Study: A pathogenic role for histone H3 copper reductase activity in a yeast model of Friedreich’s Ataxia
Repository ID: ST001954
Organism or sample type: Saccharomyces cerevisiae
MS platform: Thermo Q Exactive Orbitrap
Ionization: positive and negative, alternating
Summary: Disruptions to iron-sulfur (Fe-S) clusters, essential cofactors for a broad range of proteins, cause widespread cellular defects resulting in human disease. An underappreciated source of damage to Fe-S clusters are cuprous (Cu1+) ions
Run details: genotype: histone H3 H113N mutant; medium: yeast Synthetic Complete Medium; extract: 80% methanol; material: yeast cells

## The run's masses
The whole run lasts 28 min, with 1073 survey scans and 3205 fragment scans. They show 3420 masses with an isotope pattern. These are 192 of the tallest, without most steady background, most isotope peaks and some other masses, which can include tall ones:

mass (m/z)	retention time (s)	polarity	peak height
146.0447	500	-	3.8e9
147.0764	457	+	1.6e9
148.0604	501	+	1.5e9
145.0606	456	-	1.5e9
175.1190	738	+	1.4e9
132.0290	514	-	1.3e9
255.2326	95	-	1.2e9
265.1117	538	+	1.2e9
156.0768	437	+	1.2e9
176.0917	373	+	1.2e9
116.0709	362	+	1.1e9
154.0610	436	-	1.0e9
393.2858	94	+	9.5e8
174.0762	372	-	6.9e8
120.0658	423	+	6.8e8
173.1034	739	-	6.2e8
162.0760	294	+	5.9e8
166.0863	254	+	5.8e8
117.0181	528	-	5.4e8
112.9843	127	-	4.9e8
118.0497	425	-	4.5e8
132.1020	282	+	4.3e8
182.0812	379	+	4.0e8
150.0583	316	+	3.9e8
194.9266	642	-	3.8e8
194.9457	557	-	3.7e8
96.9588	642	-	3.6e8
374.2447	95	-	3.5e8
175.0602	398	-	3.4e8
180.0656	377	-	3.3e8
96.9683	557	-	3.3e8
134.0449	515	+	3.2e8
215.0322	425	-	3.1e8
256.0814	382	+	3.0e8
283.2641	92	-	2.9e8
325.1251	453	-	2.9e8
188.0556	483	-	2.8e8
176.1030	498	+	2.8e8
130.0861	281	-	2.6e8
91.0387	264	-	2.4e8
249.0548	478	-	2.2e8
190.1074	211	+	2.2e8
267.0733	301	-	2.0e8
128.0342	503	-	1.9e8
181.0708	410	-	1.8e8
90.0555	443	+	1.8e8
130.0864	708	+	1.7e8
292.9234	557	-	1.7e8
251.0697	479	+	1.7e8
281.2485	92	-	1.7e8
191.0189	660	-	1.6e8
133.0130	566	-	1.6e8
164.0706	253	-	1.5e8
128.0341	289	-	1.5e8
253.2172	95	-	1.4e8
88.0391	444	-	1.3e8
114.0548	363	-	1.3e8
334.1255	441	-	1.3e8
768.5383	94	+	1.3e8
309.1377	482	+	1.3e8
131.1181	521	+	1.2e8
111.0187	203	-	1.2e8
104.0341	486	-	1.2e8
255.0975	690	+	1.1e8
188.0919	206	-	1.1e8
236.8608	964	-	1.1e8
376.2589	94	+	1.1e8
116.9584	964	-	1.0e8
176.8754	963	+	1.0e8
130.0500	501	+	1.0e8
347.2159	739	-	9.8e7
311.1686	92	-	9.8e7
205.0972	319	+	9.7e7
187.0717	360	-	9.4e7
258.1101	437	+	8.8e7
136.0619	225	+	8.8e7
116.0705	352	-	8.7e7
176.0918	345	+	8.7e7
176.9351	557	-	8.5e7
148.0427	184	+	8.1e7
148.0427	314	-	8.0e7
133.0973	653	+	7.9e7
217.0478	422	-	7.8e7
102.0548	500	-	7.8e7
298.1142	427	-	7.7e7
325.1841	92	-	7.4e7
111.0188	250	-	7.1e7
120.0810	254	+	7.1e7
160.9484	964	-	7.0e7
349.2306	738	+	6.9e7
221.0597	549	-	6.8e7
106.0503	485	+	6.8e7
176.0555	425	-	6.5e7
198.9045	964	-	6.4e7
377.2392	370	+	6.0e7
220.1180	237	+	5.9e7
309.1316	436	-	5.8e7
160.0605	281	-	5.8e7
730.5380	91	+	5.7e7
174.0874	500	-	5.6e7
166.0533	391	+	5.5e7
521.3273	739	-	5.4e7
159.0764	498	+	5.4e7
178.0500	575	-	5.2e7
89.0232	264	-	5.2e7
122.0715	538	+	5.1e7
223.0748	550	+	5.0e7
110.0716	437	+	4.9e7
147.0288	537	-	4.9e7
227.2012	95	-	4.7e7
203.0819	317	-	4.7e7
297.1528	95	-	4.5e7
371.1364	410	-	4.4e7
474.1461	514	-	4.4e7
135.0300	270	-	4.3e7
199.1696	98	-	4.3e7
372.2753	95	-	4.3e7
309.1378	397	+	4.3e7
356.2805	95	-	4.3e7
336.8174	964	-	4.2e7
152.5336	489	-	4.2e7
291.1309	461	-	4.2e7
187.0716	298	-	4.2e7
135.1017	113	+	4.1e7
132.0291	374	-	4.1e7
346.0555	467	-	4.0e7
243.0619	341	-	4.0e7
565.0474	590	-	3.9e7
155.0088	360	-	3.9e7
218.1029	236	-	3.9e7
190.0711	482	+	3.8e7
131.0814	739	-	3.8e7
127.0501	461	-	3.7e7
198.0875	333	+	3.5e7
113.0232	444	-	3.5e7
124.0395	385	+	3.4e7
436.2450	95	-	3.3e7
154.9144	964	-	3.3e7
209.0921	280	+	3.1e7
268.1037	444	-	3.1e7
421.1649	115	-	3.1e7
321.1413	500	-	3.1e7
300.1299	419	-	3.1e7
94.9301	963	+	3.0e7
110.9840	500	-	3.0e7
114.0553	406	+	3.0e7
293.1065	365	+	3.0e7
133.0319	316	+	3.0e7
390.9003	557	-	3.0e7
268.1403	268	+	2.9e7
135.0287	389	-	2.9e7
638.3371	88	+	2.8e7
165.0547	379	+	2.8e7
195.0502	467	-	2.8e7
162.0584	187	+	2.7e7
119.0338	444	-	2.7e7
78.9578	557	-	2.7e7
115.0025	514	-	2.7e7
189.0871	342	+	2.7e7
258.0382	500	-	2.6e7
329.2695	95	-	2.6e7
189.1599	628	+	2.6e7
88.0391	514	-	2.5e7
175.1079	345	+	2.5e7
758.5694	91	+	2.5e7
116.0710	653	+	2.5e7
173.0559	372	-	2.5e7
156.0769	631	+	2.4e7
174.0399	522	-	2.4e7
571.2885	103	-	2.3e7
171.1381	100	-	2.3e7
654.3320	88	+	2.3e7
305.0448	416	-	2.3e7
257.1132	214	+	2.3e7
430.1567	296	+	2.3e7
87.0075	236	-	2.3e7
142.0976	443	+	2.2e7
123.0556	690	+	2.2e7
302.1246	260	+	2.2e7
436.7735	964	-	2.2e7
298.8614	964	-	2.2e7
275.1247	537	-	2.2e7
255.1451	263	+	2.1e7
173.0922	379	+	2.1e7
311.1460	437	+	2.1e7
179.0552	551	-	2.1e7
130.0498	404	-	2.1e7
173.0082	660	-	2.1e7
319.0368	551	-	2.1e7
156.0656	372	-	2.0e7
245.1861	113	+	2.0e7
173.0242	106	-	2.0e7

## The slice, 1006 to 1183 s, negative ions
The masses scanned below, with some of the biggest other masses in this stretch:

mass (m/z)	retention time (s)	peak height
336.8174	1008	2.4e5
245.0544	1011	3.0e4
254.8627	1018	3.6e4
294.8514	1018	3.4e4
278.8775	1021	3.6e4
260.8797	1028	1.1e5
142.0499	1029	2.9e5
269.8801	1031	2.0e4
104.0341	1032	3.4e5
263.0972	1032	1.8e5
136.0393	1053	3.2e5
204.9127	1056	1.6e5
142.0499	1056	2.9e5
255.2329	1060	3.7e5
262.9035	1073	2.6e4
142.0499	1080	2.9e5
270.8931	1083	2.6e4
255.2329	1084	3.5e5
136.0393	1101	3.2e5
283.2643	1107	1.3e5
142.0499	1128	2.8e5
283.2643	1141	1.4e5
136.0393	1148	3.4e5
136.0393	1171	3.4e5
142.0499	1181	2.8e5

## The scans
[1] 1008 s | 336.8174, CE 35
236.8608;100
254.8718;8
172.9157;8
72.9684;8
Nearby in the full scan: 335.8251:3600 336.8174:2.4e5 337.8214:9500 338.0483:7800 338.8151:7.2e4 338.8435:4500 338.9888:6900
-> Likely inorganic or metal-containing ion.

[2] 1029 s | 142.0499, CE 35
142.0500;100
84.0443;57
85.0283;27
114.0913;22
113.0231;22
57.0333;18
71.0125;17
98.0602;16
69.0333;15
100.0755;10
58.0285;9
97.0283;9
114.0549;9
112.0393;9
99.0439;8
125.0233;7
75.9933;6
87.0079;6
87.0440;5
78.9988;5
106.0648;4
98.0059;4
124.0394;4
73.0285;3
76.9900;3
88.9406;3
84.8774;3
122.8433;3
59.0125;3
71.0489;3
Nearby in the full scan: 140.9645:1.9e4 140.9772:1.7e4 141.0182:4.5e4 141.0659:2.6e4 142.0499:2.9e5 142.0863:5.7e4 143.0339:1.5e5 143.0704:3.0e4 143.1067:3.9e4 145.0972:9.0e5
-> Losses from the precursor: CO to 114.0549, CH2O to 112.0393, CO2 to 98.0602, CH3NO to 97.0283. Formula: undetermined. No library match.

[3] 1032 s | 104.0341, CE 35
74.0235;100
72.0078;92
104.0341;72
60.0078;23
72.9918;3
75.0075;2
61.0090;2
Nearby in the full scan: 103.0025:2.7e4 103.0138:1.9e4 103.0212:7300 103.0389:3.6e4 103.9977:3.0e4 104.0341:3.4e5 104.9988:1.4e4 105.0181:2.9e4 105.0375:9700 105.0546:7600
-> Losses from the precursor: CH2O to 74.0235, CH4O to 72.0078. Formula: undetermined. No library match.

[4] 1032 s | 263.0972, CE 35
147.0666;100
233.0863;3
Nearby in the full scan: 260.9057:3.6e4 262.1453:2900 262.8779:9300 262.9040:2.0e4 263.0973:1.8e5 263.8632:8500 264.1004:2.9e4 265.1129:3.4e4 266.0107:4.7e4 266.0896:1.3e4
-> Tentative formulas, best first: C11H19O5S- 0.30. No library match.

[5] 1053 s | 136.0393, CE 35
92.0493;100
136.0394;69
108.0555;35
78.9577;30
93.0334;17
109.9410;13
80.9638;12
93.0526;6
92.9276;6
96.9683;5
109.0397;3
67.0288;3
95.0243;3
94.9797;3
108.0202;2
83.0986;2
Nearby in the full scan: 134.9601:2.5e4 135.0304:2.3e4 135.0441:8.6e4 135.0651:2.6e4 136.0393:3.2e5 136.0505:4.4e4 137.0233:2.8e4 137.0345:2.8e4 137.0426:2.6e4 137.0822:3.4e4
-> Losses from the precursor: HNCO to 93.0334, CO2 to 92.0493. Formula: undetermined. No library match.

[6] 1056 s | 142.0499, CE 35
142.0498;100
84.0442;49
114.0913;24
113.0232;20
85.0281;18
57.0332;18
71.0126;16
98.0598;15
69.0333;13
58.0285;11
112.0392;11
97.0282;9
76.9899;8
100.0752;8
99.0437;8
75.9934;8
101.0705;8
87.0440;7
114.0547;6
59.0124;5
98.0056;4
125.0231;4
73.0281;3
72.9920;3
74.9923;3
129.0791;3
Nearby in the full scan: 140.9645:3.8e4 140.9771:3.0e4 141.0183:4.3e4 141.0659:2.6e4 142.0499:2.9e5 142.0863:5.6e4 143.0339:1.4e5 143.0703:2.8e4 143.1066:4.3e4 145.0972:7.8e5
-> Losses from the precursor: CH2O to 112.0392, HNCO to 99.0437, CO2 to 98.0598, CH3NO to 97.0282. Formula: undetermined. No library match.

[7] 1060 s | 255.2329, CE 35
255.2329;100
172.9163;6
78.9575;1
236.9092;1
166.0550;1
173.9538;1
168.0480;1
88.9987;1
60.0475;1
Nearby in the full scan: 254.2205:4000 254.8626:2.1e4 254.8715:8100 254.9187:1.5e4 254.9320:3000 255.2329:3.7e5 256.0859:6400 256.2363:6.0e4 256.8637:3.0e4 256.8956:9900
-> Composition C16H31O2-; not identified further.

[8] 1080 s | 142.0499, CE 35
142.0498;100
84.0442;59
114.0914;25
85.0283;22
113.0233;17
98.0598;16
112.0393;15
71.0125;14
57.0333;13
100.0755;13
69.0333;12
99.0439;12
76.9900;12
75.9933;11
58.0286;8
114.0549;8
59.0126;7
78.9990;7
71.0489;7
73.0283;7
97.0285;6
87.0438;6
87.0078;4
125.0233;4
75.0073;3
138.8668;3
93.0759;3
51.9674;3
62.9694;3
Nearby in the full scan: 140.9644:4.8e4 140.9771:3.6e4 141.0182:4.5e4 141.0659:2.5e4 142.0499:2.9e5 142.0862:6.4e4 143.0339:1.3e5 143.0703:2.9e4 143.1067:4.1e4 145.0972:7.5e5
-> Losses from the precursor: CO to 114.0549, CH2O to 112.0393, HNCO to 99.0439, CO2 to 98.0598. Formula: undetermined. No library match.

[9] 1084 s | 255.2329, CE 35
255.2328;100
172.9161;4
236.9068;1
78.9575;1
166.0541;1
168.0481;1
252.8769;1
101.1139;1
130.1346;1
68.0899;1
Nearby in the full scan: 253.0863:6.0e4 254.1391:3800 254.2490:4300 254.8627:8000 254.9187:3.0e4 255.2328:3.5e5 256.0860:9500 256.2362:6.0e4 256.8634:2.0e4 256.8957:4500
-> Composition C16H31O2-; not identified further.

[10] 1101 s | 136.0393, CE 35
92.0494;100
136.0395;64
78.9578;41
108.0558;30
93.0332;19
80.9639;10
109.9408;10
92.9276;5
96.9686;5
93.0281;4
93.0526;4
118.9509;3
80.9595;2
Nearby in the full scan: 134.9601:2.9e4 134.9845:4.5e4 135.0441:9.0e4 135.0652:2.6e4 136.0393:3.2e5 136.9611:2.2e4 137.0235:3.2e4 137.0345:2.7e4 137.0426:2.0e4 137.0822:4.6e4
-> Losses from the precursor: HNCO to 93.0332, CO2 to 92.0494. Formula: undetermined. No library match.

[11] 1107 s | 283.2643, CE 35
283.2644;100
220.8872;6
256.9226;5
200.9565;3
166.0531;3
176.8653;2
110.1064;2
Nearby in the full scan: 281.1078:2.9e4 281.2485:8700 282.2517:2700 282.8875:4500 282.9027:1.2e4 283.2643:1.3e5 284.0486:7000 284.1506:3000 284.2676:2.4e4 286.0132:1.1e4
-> Composition C18H35O2-; not identified further.

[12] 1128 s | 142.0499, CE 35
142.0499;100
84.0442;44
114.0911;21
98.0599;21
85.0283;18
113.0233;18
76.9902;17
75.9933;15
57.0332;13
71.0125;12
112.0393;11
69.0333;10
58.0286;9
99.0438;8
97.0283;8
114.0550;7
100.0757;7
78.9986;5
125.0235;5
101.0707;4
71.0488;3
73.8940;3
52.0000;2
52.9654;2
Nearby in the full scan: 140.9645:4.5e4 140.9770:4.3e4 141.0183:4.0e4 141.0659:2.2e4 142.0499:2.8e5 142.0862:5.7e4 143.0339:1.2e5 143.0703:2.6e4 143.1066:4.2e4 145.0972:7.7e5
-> Losses from the precursor: CH2O to 112.0393, HNCO to 99.0438, CO2 to 98.0599, CH3NO to 97.0283. Formula: undetermined. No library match.

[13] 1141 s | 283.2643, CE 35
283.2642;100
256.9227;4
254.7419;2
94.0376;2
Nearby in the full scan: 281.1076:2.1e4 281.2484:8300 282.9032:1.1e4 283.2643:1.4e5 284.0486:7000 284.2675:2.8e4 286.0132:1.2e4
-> Composition C18H35O2-; not identified further.

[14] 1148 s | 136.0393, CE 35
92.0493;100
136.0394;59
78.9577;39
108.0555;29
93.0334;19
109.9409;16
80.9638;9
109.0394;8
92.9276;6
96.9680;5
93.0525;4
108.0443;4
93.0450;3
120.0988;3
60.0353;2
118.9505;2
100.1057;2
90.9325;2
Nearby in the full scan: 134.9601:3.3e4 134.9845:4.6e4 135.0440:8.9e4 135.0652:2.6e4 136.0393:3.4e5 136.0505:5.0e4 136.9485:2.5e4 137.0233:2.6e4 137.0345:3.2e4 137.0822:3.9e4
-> Losses from the precursor: HNCO to 93.0334, CO2 to 92.0493. Formula: undetermined. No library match.

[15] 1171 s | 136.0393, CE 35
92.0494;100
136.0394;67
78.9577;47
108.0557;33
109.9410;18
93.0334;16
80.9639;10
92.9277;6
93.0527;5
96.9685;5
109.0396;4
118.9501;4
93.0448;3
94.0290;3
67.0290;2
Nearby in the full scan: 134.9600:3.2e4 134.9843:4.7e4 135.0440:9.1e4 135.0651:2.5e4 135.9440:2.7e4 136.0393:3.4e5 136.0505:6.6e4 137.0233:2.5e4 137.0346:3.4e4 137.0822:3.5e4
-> Losses from the precursor: HNCO to 93.0334, CO2 to 92.0494. Formula: undetermined. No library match.

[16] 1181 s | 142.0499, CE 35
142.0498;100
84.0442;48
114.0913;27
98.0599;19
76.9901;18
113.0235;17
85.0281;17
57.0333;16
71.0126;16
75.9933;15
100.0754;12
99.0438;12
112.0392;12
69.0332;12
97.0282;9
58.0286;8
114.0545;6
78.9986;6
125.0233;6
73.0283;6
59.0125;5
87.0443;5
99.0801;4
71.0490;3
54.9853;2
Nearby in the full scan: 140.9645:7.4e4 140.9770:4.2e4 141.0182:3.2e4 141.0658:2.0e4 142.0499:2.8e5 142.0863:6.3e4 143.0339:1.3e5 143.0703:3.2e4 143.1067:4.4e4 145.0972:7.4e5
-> Losses from the precursor: CH2O to 112.0392, HNCO to 99.0438, CO2 to 98.0599, CH3NO to 97.0282. Formula: undetermined. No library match.

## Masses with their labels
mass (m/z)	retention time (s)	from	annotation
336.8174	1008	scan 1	probably an inorganic or metal-containing ion
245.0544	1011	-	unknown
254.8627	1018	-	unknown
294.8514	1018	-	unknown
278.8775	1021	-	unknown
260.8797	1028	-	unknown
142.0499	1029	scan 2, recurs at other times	unknown (perhaps background, or a peak's tail)
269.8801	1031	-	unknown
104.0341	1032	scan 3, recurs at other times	unknown (perhaps background, or a peak's tail)
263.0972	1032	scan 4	unknown
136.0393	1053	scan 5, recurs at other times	unknown (perhaps background, or a peak's tail)
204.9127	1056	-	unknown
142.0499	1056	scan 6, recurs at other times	unknown (perhaps background, or a peak's tail)
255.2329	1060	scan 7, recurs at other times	probably C16H31O2- (perhaps background, or a peak's tail)
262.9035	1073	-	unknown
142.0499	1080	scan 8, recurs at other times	unknown (perhaps background, or a peak's tail)
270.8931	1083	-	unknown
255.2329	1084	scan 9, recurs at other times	probably C16H31O2- (perhaps background, or a peak's tail)
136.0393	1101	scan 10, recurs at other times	unknown (perhaps background, or a peak's tail)
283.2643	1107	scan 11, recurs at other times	probably C18H35O2- (perhaps background, or a peak's tail)
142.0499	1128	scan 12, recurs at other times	unknown (perhaps background, or a peak's tail)
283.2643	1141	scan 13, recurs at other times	probably C18H35O2- (perhaps background, or a peak's tail)
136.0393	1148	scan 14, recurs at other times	unknown (perhaps background, or a peak's tail)
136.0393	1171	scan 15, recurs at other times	unknown (perhaps background, or a peak's tail)
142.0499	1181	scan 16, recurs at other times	unknown (perhaps background, or a peak's tail)